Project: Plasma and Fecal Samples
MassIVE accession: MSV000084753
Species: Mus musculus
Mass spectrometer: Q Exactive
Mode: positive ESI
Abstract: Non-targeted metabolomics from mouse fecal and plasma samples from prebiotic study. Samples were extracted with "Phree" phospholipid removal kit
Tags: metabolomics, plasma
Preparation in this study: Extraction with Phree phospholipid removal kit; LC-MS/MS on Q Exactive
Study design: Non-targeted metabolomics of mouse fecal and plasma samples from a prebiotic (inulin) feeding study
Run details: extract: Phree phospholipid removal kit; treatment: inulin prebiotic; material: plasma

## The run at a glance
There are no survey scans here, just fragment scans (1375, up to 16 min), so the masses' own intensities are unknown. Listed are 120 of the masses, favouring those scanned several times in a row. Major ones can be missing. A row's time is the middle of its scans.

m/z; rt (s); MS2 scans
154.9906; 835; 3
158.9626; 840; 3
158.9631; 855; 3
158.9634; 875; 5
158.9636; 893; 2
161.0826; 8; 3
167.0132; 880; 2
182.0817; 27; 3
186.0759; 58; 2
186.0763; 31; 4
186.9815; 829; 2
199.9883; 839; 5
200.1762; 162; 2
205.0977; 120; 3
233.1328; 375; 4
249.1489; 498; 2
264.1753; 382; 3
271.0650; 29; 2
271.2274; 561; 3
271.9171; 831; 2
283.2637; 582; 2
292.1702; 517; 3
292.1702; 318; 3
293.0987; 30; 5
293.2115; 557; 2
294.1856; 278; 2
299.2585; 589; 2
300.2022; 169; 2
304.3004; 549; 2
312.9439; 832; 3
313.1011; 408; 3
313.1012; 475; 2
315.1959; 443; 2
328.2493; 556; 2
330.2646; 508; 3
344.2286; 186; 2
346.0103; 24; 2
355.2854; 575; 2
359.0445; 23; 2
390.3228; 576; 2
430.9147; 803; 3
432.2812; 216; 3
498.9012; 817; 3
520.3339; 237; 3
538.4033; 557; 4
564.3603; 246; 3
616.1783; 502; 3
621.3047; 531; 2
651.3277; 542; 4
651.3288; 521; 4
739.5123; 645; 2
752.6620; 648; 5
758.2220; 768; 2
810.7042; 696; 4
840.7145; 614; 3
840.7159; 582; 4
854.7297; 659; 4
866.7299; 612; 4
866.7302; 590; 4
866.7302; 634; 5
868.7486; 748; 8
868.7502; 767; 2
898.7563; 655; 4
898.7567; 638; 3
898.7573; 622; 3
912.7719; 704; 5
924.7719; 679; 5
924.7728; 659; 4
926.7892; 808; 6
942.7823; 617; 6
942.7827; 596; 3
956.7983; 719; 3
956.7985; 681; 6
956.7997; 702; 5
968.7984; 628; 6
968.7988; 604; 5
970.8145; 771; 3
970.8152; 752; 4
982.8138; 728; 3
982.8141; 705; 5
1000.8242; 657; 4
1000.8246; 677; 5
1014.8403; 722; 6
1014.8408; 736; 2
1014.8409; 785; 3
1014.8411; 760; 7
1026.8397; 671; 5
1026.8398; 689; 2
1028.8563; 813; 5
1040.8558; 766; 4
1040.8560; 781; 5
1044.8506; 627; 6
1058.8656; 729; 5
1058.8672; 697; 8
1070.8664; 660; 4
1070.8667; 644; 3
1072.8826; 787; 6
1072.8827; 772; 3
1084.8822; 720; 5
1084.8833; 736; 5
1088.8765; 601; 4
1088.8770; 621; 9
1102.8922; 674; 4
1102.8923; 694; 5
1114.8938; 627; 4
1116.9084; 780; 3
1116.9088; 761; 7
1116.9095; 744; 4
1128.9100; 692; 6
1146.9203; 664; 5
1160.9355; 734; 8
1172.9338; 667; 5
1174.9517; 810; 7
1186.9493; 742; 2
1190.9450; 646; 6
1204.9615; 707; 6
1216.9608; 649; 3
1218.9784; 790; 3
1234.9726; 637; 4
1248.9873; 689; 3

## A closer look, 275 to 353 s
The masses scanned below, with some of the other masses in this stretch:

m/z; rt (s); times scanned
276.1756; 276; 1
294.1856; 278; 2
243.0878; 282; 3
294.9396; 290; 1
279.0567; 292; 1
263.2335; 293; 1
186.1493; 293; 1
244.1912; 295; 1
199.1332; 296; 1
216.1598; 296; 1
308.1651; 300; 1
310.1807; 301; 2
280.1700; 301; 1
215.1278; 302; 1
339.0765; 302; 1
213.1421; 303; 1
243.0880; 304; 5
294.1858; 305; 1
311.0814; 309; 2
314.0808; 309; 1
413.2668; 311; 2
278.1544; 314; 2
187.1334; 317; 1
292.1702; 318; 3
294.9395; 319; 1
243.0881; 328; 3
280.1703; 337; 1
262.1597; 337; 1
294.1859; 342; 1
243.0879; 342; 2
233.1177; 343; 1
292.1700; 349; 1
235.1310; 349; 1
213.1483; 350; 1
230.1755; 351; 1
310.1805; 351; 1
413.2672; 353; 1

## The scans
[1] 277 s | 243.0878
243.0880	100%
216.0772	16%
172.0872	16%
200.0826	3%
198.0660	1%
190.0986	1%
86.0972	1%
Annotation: Neutral formula C12H10N4O2 ([M+H]+); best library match lumichrome, SMILES Cc1cc2nc3nc(O)nc(O)c3nc2cc1C. (Pteridines and derivatives).
Assigned peaks:
  243.0880 = precursor
  216.0772 = C11H10N3O2+ (loss of HCN)
  200.0826 = C11H10N3O+ (loss of HNCO)
  198.0660 = C11H8N3O+ (loss of CH3NO)
  172.0872 = C10H10N3+ (loss of C2HNO2)

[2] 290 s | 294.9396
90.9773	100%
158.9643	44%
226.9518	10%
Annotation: Likely salt cluster ion. (p = 0.80)

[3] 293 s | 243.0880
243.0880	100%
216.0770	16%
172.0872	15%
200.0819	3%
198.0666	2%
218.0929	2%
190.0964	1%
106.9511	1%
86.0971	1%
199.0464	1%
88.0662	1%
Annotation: Level 2: lumichrome | C12H10N4O2 | [M+H]+ | Cc1cc2nc3nc(O)nc(O)c3nc2cc1C. (Organoheterocyclic compounds / Pteridines and derivatives).
Assigned peaks:
  243.0880 = precursor
  216.0770 = C11H10N3O2+ (loss of HCN)
  200.0819 = C11H10N3O+ (loss of HNCO)
  198.0666 = C11H8N3O+ (loss of CH3NO)
  172.0872 = C10H10N3+ (loss of C2HNO2)

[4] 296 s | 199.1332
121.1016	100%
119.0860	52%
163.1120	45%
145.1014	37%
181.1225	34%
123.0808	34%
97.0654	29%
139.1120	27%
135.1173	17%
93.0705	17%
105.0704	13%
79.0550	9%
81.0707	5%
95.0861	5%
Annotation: Composition C11H19O3+; not identified further. (p = 1.00).
Assigned peaks:
  181.1225 = C11H17O2+ (loss of H2O)
  163.1120 = C11H15O+ (loss of 2 H2O)
  145.1014 = C11H13+ (loss of 3 H2O)
  139.1120 = C9H15O+ (loss of C2H4O2)
  135.1173 = C10H15+ (loss of CH2O2 + H2O)
  123.0808 = C8H11O+ (loss of C3H8O2)
  121.1016 = C9H13+ (loss of C2H6O3)
  119.0860 = C9H11+
  105.0704 = C8H9+
  97.0654 = C6H9O+ (loss of C5H10O2)
  95.0861 = C7H11+ (loss of C4H8O3)
  93.0705 = C7H9+ (loss of C4H10O3)
  81.0707 = C6H9+ (loss of C5H10O3)
  79.0550 = C6H7+ (loss of C5H12O3)

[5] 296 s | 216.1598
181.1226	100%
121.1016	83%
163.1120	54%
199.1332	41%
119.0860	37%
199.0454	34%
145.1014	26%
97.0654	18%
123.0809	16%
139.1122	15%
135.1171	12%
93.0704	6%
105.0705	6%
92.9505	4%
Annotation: C11H22NO3+; most likely C11H18O3 as [M+NH4]+. No structure assigned. (p = 0.98).
Assigned peaks:
  199.1332 = C11H19O3+ (loss of NH3)
  181.1226 = C11H17O2+ (loss of H2O + NH3)
  163.1120 = C11H15O+ (loss of 2 H2O + NH3)
  145.1014 = C11H13+
  139.1122 = C9H15O+ (loss of C2H7NO2)
  135.1171 = C10H15+
  123.0809 = C8H11O+
  121.1016 = C9H13+
  119.0860 = C9H11+
  105.0705 = C8H9+
  97.0654 = C6H9O+ (loss of C5H13NO2)
  93.0704 = C7H9+
Structure candidates for C11H18O3 [M+NH4]+, most likely first:
  5-(6-oxoheptyl)oxolan-2-one, CC(=O)CCCCCC1CCC(=O)O1 0.30
  undecane-2,5,10-trione, CC(=O)CCCCC(=O)CCC(C)=O 0.12
  CC(=O)CCCCC1OC(=O)CC1C (in silico) 0.04
  something else 0.54

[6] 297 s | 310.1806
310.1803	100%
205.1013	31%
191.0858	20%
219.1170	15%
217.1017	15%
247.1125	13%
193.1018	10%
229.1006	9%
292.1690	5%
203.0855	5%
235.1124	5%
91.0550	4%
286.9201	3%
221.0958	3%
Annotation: Composition C20H24NO2+; not identified further. (p = 1.00).
Assigned peaks:
  310.1803 = precursor
  247.1125 = C18H15O+
  235.1124 = C17H15O+ (loss of C3H9NO)
  219.1170 = C17H15+ (loss of C3H9NO2)
  217.1017 = C17H13+
  205.1013 = C16H13+ (loss of C4H11NO2)
  193.1018 = C15H13+ (loss of C5H11NO2)
  191.0858 = C15H11+ (loss of C5H13NO2)
  91.0550 = C7H7+

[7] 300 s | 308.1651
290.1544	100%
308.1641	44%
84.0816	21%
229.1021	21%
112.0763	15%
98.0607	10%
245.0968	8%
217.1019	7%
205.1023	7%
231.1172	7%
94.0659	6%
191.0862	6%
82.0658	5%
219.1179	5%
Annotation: C20H22NO2+; most likely C20H21NO2 as [M+H]+. No structure assigned. (p = 0.93).
Assigned peaks:
  308.1641 = precursor
  290.1544 = C20H20NO+ (loss of H2O)
  245.0968 = C18H13O+
  231.1172 = C18H15+ (loss of C2H7NO2)
  229.1021 = C18H13+
  219.1179 = C17H15+ (loss of C3H7NO2)
  217.1019 = C17H13+ (loss of C3H9NO2)
  205.1023 = C16H13+ (loss of C4H9NO2)
  191.0862 = C15H11+ (loss of C5H11NO2)
  112.0763 = C6H10NO+ (loss of C14H12O)
  98.0607 = C5H8NO+
  94.0659 = C6H8N+
  84.0816 = C5H10N+
  82.0658 = C5H8N+

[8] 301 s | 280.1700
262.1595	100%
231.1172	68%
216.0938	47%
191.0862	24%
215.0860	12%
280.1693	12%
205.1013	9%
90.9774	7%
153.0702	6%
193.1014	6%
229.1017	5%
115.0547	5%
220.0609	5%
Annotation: E-10-Hydroxynortriptyline, CNCCC=C1c2ccccc2CC(O)c2ccccc21 or a close isomer (C19H21NO, [M+H]+). (p = 0.96). Class: Dibenzocycloheptenes.
Assigned peaks:
  280.1693 = precursor
  262.1595 = C19H20N+ (loss of H2O)
  231.1172 = C18H15+
  216.0938 = C17H12+•
  205.1013 = C16H13+ (loss of C3H9NO)
  193.1014 = C15H13+ (loss of C4H9NO)
  191.0862 = C15H11+ (loss of C4H11NO)
  153.0702 = C12H9+ (loss of C7H13NO)
  115.0547 = C9H7+ (loss of C10H15NO)
Structure candidates for C19H21NO [M+H]+, most likely first:
  E-10-Hydroxynortriptyline, CNCCC=C1c2ccccc2CC(O)c2ccccc21 0.38
  something else 0.62

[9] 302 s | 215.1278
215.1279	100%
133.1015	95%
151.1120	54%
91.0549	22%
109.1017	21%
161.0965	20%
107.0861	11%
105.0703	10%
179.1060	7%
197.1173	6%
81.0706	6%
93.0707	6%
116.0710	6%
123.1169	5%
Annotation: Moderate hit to 2-Undecenedioic acid, O=C(O)C=CCCCCCCCC(=O)O; C11H18O4 as [M+H]+. The formula is firmer than the structure.
Assigned peaks:
  215.1279 = precursor
  151.1120 = C10H15O+ (loss of CH2O2 + H2O)
  133.1015 = C10H13+
  123.1169 = C9H15+ (loss of C2H4O4)
  109.1017 = C8H13+ (loss of C3H6O4)
  107.0861 = C8H11+ (loss of C3H8O4)
  105.0703 = C8H9+
  93.0707 = C7H9+ (loss of C4H10O4)
  91.0549 = C7H7+
  81.0706 = C6H9+ (loss of C5H10O4)

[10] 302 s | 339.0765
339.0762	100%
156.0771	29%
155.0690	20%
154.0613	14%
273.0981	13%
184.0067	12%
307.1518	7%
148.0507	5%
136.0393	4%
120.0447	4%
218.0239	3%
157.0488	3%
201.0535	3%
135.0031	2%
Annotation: C13H15N4O5S+; most likely C13H14N4O5S as [M+H]+. No structure assigned. (p = 0.99). Class: Benzene and substituted derivatives.
Assigned peaks:
  339.0762 = precursor
  273.0981 = C13H13N4O3+ (loss of H2O2S)
  218.0239 = C6H8N3O4S+ (loss of C7H7NO)
  184.0067 = C7H6NO3S+ (loss of C6H9N3O2)
  157.0488 = C5H7N3O3+•
  156.0771 = C6H10N3O2+ (loss of C7H5NO3S)
  155.0690 = C6H9N3O2+•
  154.0613 = C6H8N3O2+ (loss of C7H7NO3S)
  148.0507 = C7H6N3O+ (loss of C6H9NO4S)
  136.0393 = C7H6NO2+
  135.0031 = C2H3N2O5+
  120.0447 = C7H6NO+
Structure candidates for C13H14N4O5S [M+H]+, most likely first:
  COc1cc(NS(=O)(=O)c2ccc(NC=O)cc2)nc(OC)n1 0.49
  COc1cc(OC)nc(NS(=O)(=O)c2ccc(NC=O)cc2)n1 (in silico) 0.06
  something else 0.45

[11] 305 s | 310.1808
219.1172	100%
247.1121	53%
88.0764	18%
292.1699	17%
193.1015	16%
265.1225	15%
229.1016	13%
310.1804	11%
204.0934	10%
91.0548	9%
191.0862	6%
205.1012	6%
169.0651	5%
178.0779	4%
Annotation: Composition C20H24NO2+; not identified further. (p = 1.00).
Assigned peaks:
  310.1804 = precursor
  292.1699 = C20H22NO+ (loss of H2O)
  265.1225 = C18H17O2+ (loss of C2H7N)
  247.1121 = C18H15O+
  229.1016 = C18H13+
  219.1172 = C17H15+ (loss of C3H9NO2)
  205.1012 = C16H13+ (loss of C4H11NO2)
  204.0934 = C16H12+•
  193.1015 = C15H13+ (loss of C5H11NO2)
  191.0862 = C15H11+ (loss of C5H13NO2)
  169.0651 = C12H9O+ (loss of C8H15NO)
  91.0548 = C7H7+
  88.0764 = C4H10NO+

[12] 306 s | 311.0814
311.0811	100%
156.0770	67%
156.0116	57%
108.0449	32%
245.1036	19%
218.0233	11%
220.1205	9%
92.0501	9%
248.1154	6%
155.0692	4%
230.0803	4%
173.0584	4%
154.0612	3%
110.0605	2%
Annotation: Putatively Sulfadimethoxine (C12H14N4O4S, [M+H]+): O(C)c1cc(NS(=O)(=O)c2ccc(N)cc2)nc(OC)n1. Belongs to Benzenoids / Benzene and substituted derivatives.
Assigned peaks:
  311.0811 = precursor
  245.1036 = C12H13N4O2+ (loss of H2O2S)
  218.0233 = C6H8N3O4S+ (*S(=O)(=O)Nc1cc(OC)nc(OC)n1)
  156.0770 = C6H10N3O2+ (*Nc1cc(OC)nc(OC)n1)
  156.0116 = C6H6NO2S+ (*S(=O)(=O)c1ccc(N)cc1)
  154.0612 = C6H8N3O2+ (*Nc1cc(OC)nc(OC)n1)
  110.0605 = C6H8NO+
  108.0449 = C6H6NO+
  92.0501 = C6H6N+ (*c1ccc(N)cc1)

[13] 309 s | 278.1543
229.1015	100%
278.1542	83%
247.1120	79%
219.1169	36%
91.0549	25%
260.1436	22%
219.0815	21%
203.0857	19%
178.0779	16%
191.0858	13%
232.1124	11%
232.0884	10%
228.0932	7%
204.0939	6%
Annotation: C19H20NO+; most likely C19H19NO as [M+H]+. No structure assigned. (p = 0.96).
Assigned peaks:
  278.1542 = precursor
  260.1436 = C19H18N+ (loss of H2O)
  247.1120 = C18H15O+ (loss of CH5N)
  232.1124 = C17H14N+ (loss of C2H6O)
  229.1015 = C18H13+
  219.1169 = C17H15+ (loss of C2H5NO)
  219.0815 = C16H11O+ (loss of C3H9N)
  203.0857 = C16H11+ (loss of C3H9NO)
  191.0858 = C15H11+ (loss of C4H9NO)
  178.0779 = C14H10+•
  91.0549 = C7H7+ (loss of C12H13NO)
Structure candidates for C19H19NO [M+H]+, most likely first:
  CNCCC=C1c2ccccc2C2OC2c2ccccc21 (in silico) 0.10
  CNCCC=C1c2ccccc2CC(=O)c2ccccc21 (in silico) 0.04
  something else 0.86

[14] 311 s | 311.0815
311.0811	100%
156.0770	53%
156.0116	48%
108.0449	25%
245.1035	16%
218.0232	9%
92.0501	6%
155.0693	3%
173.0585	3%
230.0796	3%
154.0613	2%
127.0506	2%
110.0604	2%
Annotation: Sulfadimethoxine, C12H14N4O4S, [M+H]+, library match (level 2). SMILES n1c(NS(=O)(=O)c2ccc(N)cc2)cc(OC)nc1OC. Belongs to Benzene and substituted derivatives.
Assigned peaks:
  311.0811 = precursor
  245.1035 = C12H13N4O2+ (loss of H2O2S)
  218.0232 = C6H8N3O4S+ (*S(=O)(=O)Nc1cc(OC)nc(OC)n1)
  156.0770 = C6H10N3O2+ (*Nc1cc(OC)nc(OC)n1)
  156.0116 = C6H6NO2S+ (*S(=O)(=O)c1ccc(N)cc1)
  154.0613 = C6H8N3O2+ (*Nc1cc(OC)nc(OC)n1)
  127.0506 = C5H7N2O2+ (loss of C7H8N2O2S)
  110.0604 = C6H8NO+
  108.0449 = C6H6NO+
  92.0501 = C6H6N+ (*c1ccc(N)cc1)

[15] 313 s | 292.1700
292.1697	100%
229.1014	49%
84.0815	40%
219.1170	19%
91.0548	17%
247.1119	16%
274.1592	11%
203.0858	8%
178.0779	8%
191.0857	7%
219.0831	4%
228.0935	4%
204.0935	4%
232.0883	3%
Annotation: C20H22NO+; most likely C20H21NO as [M+H]+. No structure assigned. (p = 0.93).
Assigned peaks:
  292.1697 = precursor
  274.1592 = C20H20N+ (loss of H2O)
  247.1119 = C18H15O+ (loss of C2H7N)
  229.1014 = C18H13+
  219.1170 = C17H15+ (loss of C3H7NO)
  203.0858 = C16H11+ (loss of C4H11NO)
  191.0857 = C15H11+ (loss of C5H11NO)
  178.0779 = C14H10+•
  91.0548 = C7H7+
  84.0815 = C5H10N+
Structure candidates for C20H21NO [M+H]+, most likely first:
  CN(C)CCC=C1c2ccccc2C2OC2c2ccccc21 0.24
  CN(C)CCC=C1c2ccccc2CC(=O)c2ccccc21 (in silico) 0.14
  something else 0.62

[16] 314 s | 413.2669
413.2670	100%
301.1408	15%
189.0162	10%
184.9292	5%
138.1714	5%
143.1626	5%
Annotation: C24H38NaO4+; most likely C24H38O4 as [M+Na]+. No structure assigned. (p = 0.92).
Assigned peaks:
  413.2670 = precursor
  301.1408 = C16H22NaO4+ (loss of C8H16)
  189.0162 = C8H6NaO4+

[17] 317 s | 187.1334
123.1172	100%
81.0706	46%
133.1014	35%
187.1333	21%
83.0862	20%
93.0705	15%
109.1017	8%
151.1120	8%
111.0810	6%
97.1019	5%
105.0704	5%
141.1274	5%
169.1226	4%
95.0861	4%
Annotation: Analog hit: 3-hydroxy-8-undecenoic acid | CCC=CCCCCC(O)CC(=O)O | [M+H]+ | delta -14.0157 | -CH2. Formula C10H18O3, [M+H]+. The link is tentative.
Assigned peaks:
  187.1333 = precursor
  169.1226 = C10H17O2+ (loss of H2O)
  151.1120 = C10H15O+ (loss of 2 H2O)
  141.1274 = C9H17O+ (loss of CH2O2)
  133.1014 = C10H13+ (loss of 3 H2O)
  123.1172 = C9H15+ (loss of CH2O2 + H2O)
  109.1017 = C8H13+ (loss of C2H6O3)
  105.0704 = C8H9+
  97.1019 = C7H13+ (loss of C3H6O3)
  95.0861 = C7H11+ (loss of C3H8O3)
  93.0705 = C7H9+
  83.0862 = C6H11+ (loss of C4H8O3)
  81.0706 = C6H9+ (loss of C4H10O3)

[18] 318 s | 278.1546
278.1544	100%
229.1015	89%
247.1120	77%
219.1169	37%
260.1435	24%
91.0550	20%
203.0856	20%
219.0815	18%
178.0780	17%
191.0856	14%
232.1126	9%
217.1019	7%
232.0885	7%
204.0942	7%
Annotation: C19H20NO+; most likely C19H19NO as [M+H]+. No structure assigned. (p = 0.96).
Assigned peaks:
  278.1544 = precursor
  260.1435 = C19H18N+ (loss of H2O)
  247.1120 = C18H15O+ (loss of CH5N)
  232.1126 = C17H14N+ (loss of C2H6O)
  229.1015 = C18H13+
  219.1169 = C17H15+ (loss of C2H5NO)
  219.0815 = C16H11O+ (loss of C3H9N)
  217.1019 = C17H13+ (loss of C2H7NO)
  203.0856 = C16H11+ (loss of C3H9NO)
  191.0856 = C15H11+ (loss of C4H9NO)
  178.0780 = C14H10+•
  91.0550 = C7H7+ (loss of C12H13NO)
Structure candidates for C19H19NO [M+H]+, most likely first:
  CNCCC=C1c2ccccc2C2OC2c2ccccc21 (in silico) 0.10
  CNCCC=C1c2ccccc2CC(=O)c2ccccc21 (in silico) 0.04
  something else 0.86

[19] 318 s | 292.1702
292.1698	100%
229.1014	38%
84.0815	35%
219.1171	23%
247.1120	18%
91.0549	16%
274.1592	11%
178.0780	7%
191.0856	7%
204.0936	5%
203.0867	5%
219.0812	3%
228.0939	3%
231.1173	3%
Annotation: C20H22NO+; most likely C20H21NO as [M+H]+. No structure assigned. (p = 0.93). Class: Dibenzocycloheptenes.
Assigned peaks:
  292.1698 = precursor
  274.1592 = C20H20N+ (loss of H2O)
  247.1120 = C18H15O+ (loss of C2H7N)
  231.1173 = C18H15+ (loss of C2H7NO)
  229.1014 = C18H13+
  219.1171 = C17H15+ (loss of C3H7NO)
  219.0812 = C16H11O+ (loss of C4H11N)
  204.0936 = C16H12+•
  203.0867 = C16H11+ (loss of C4H11NO)
  191.0856 = C15H11+ (loss of C5H11NO)
  178.0780 = C14H10+•
  91.0549 = C7H7+
  84.0815 = C5H10N+
Structure candidates for C20H21NO [M+H]+, most likely first:
  CN(C)CCC=C1c2ccccc2C2OC2c2ccccc21 0.24
  CN(C)CCC=C1c2ccccc2CC(=O)c2ccccc21 (in silico) 0.14
  something else 0.62

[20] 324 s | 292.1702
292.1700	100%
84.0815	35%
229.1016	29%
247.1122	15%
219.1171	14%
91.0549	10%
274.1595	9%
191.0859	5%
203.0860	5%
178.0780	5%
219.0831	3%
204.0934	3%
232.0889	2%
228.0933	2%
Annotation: C20H22NO+; most likely C20H21NO as [M+H]+. No structure assigned. (p = 0.93). Class: Dibenzocycloheptenes.
Assigned peaks:
  292.1700 = precursor
  274.1595 = C20H20N+ (loss of H2O)
  247.1122 = C18H15O+ (loss of C2H7N)
  229.1016 = C18H13+
  219.1171 = C17H15+ (loss of C3H7NO)
  203.0860 = C16H11+ (loss of C4H11NO)
  191.0859 = C15H11+ (loss of C5H11NO)
  178.0780 = C14H10+•
  91.0549 = C7H7+
  84.0815 = C5H10N+
Structure candidates for C20H21NO [M+H]+, most likely first:
  CN(C)CCC=C1c2ccccc2C2OC2c2ccccc21 0.24
  CN(C)CCC=C1c2ccccc2CC(=O)c2ccccc21 (in silico) 0.14
  something else 0.62

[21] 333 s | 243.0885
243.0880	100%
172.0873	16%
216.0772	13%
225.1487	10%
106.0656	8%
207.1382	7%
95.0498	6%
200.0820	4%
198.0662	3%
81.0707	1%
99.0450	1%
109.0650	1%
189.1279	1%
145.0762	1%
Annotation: lumichrome, Cc1cc2nc3[nH]c(=O)[nH]c(=O)c3nc2cc1C or a close isomer (C12H10N4O2, [M+H]+). (p = 0.91). Class: Pteridines and derivatives.
Assigned peaks:
  243.0880 = precursor
  216.0772 = C11H10N3O2+ (loss of HCN)
  200.0820 = C11H10N3O+ (loss of HNCO)
  198.0662 = C11H8N3O+ (loss of CH3NO)
  172.0873 = C10H10N3+ (loss of C2HNO2)
  145.0762 = C9H9N2+ (loss of C3H2N2O2)
  106.0656 = C7H8N+ (loss of C5H3N3O2)
  99.0450 = C5H7O2+ (loss of C7H4N4)
  95.0498 = C6H7O+ (loss of C6H4N4O)
Structure candidates for C12H10N4O2 [M+H]+, most likely first:
  lumichrome, Cc1cc2nc3[nH]c(=O)[nH]c(=O)c3nc2cc1C 0.29
  8,9-dimethyl-1H-pyrimido[5,4-c]cinnoline-2,4-dione, Cc1cc2nnc3c(=O)[nH]c(=O)[nH]c3c2cc1C 0.12
  1,8-dimethylbenzo[g]pteridine-2,4-dione, Cc1ccc2nc3c(=O)[nH]c(=O)n(C)c3nc2c1 0.05
  Cc1cc(C)c2nc3c(=O)[nH][nH]c(=O)c3nc2c1 0.04
  something else 0.50

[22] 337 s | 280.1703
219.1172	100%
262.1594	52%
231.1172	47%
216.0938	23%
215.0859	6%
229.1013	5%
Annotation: C19H22NO+; most likely C19H21NO as [M+H]+. No structure assigned. (p = 0.98). Class: Dibenzocycloheptenes.
Assigned peaks:
  262.1594 = C19H20N+ (loss of H2O)
  231.1172 = C18H15+
  219.1172 = C17H15+ (loss of C2H7NO)
  216.0938 = C17H12+•
Structure candidates for C19H21NO [M+H]+, most likely first:
  E-10-Hydroxynortriptyline, CNCCC=C1c2ccccc2CC(O)c2ccccc21 0.39
  CNCC(CO)=C1c2ccccc2CCc2ccccc21 0.03
  something else 0.58

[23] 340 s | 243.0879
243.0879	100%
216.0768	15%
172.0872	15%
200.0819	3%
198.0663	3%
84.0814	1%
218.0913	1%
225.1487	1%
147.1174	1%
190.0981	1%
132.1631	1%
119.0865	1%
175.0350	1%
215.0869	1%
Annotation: [M+H]+ of lumichrome (C12H10N4O2); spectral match. Cc1cc2nc3nc(O)nc(O)c3nc2cc1C. Belongs to Organoheterocyclic compounds > Pteridines and derivatives.
Assigned peaks:
  243.0879 = precursor
  216.0768 = C11H10N3O2+ (loss of HCN)
  200.0819 = C11H10N3O+ (loss of HNCO)
  198.0663 = C11H8N3O+ (loss of CH3NO)
  172.0872 = C10H10N3+ (loss of C2HNO2)

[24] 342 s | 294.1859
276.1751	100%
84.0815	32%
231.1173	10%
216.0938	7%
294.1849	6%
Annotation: C20H24NO+; most likely C20H23NO as [M+H]+. No structure assigned. (p = 1.00). Class: Dibenzocycloheptenes.
Assigned peaks:
  294.1849 = precursor
  276.1751 = C20H22N+ (loss of H2O)
  231.1173 = C18H15+
  84.0815 = C5H10N+

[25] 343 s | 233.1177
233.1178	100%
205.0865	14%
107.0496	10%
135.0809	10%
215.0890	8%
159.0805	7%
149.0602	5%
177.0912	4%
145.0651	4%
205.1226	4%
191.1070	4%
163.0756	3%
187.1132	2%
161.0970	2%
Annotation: Composition C14H17O3+; not identified further. (p = 0.99).
Assigned peaks:
  233.1178 = precursor
  205.1226 = C13H17O2+ (loss of CO)
  205.0865 = C12H13O3+ (loss of C2H4)
  191.1070 = C12H15O2+ (loss of C2H2O)
  187.1132 = C13H15O+ (loss of CH2O2)
  177.0912 = C11H13O2+ (loss of C3H4O)
  163.0756 = C10H11O2+ (loss of C4H6O)
  161.0970 = C11H13O+ (loss of C3H4O2)
  159.0805 = C11H11O+ (loss of C3H6O2)
  149.0602 = C9H9O2+ (loss of C5H8O)
  145.0651 = C10H9O+ (loss of C4H8O2)
  135.0809 = C9H11O+ (loss of C5H6O2)
  107.0496 = C7H7O+ (loss of C7H10O2)

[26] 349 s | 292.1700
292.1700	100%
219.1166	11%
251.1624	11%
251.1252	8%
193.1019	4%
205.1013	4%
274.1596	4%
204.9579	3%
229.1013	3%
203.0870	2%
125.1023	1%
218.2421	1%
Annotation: Composition C20H22NO+; not identified further. (p = 0.94).
Assigned peaks:
  292.1700 = precursor
  274.1596 = C20H20N+ (loss of H2O)
  229.1013 = C18H13+
  219.1166 = C17H15+ (loss of C3H7NO)
  205.1013 = C16H13+ (loss of C4H9NO)
  203.0870 = C16H11+ (loss of C4H11NO)
  193.1019 = C15H13+ (loss of C5H9NO)
Structure candidates for C20H21NO [M+H]+, most likely first:
  Cotriptyline, CN(C)CC(=O)C=C1c2ccccc2CCc2ccccc21 0.21
  something else 0.79

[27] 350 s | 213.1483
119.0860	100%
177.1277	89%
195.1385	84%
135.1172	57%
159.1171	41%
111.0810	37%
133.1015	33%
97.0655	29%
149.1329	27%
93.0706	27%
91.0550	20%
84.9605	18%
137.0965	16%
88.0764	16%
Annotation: Composition C12H21O3+; not identified further. (p = 1.00).
Assigned peaks:
  195.1385 = C12H19O2+ (loss of H2O)
  177.1277 = C12H17O+ (loss of 2 H2O)
  159.1171 = C12H15+ (loss of 3 H2O)
  149.1329 = C11H17+ (loss of CH2O2 + H2O)
  137.0965 = C9H13O+ (loss of C3H8O2)
  135.1172 = C10H15+ (loss of C2H6O3)
  133.1015 = C10H13+
  119.0860 = C9H11+
  111.0810 = C7H11O+ (loss of C5H10O2)
  97.0655 = C6H9O+ (loss of C6H12O2)
  93.0706 = C7H9+ (loss of C5H12O3)
  91.0550 = C7H7+

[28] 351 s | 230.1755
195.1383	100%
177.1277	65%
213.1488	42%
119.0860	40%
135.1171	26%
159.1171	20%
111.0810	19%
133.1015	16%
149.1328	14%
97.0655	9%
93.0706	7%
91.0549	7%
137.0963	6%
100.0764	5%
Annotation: C12H24NO3+; most likely C12H20O3 as [M+NH4]+. No structure assigned. (p = 0.98).
Assigned peaks:
  213.1488 = C12H21O3+ (loss of NH3)
  195.1383 = C12H19O2+ (loss of H2O + NH3)
  177.1277 = C12H17O+ (loss of 2 H2O + NH3)
  159.1171 = C12H15+
  149.1328 = C11H17+
  137.0963 = C9H13O+
  135.1171 = C10H15+
  133.1015 = C10H13+
  119.0860 = C9H11+
  111.0810 = C7H11O+ (loss of C5H13NO2)
  97.0655 = C6H9O+ (loss of C6H15NO2)
  93.0706 = C7H9+
  91.0549 = C7H7+

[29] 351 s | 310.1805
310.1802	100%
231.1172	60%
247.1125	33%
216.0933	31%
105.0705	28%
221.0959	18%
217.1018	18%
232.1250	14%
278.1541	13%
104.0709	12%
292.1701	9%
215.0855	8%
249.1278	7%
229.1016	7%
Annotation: Composition C20H24NO2+; not identified further. (p = 1.00). Class: Dibenzocycloheptenes.
Assigned peaks:
  310.1802 = precursor
  292.1701 = C20H22NO+ (loss of H2O)
  278.1541 = C19H20NO+ (loss of CH4O)
  249.1278 = C18H17O+ (loss of C2H7NO)
  247.1125 = C18H15O+
  232.1250 = C18H16+•
  231.1172 = C18H15+
  229.1016 = C18H13+
  221.0959 = C16H13O+ (loss of C4H11NO)
  217.1018 = C17H13+
  216.0933 = C17H12+•
  215.0855 = C17H11+
  105.0705 = C8H9+
  104.0709 = C4H10NO2+

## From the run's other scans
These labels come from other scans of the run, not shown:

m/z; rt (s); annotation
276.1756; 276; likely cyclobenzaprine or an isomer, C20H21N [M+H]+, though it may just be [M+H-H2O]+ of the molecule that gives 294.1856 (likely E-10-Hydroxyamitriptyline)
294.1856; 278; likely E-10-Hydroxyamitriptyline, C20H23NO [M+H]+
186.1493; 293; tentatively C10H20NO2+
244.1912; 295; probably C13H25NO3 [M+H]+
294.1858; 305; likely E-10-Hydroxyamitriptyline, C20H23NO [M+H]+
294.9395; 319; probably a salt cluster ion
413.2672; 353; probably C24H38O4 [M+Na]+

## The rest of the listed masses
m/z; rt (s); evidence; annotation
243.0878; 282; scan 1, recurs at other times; putatively lumichrome, C12H10N4O2 [M+H]+ (perhaps background, or a peak's tail)
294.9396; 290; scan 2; probably a salt cluster ion
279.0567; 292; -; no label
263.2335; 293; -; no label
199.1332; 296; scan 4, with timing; probably [M+H]+ of the molecule that gives 216.1598 (C11H18O3)
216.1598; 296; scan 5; probably C11H18O3 [M+NH4]+
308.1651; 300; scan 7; probably C20H21NO2 [M+H]+
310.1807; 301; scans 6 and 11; C20H24NO2+
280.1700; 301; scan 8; E-10-Hydroxynortriptyline or an isomer, C19H21NO [M+H]+
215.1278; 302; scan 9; tentatively 2-Undecenedioic acid or an isomer, C11H18O4 [M+H]+
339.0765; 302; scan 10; probably C13H14N4O5S [M+H]+
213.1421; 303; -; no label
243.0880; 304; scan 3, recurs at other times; putatively lumichrome, C12H10N4O2 [M+H]+ (perhaps background, or a peak's tail)
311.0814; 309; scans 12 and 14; putatively Sulfadimethoxine, C12H14N4O4S [M+H]+, often an added standard
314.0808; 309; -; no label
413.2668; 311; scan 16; probably C24H38O4 [M+Na]+
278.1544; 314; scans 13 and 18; probably C19H19NO [M+H]+
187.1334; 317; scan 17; probably C10H18O3 [M+H]+
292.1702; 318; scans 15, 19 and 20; probably C20H21NO [M+H]+
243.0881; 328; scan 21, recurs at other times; lumichrome or an isomer, C12H10N4O2 [M+H]+ (perhaps background, or a peak's tail)
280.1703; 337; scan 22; probably C19H21NO [M+H]+
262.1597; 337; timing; probably [M+H-H2O]+ of the molecule that gives 280.1703 (C19H21NO)
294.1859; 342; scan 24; probably C20H23NO [M+H]+
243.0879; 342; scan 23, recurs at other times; putatively lumichrome, C12H10N4O2 [M+H]+ (perhaps background, or a peak's tail)
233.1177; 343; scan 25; C14H17O3+
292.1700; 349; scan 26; C20H22NO+
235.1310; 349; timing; probably [M+Na]+ of the molecule that gives 230.1755 (C12H20O3)
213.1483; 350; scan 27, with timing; probably [M+H]+ of the molecule that gives 230.1755 (C12H20O3)
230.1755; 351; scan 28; probably C12H20O3 [M+NH4]+
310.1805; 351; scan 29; C20H24NO2+

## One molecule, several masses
- At 296 s, 2 masses probably come from one molecule, C11H18O3: 216.1598 [M+NH4]+ and 199.1332 [M+H]+.
- At 337 s, 2 masses probably come from one molecule, C19H21NO: 280.1703 [M+H]+ and 262.1597 [M+H-H2O]+.
- At 351 s, 3 masses probably come from one molecule, C12H20O3: 230.1755 [M+NH4]+, 213.1483 [M+H]+ and 235.1310 [M+Na]+.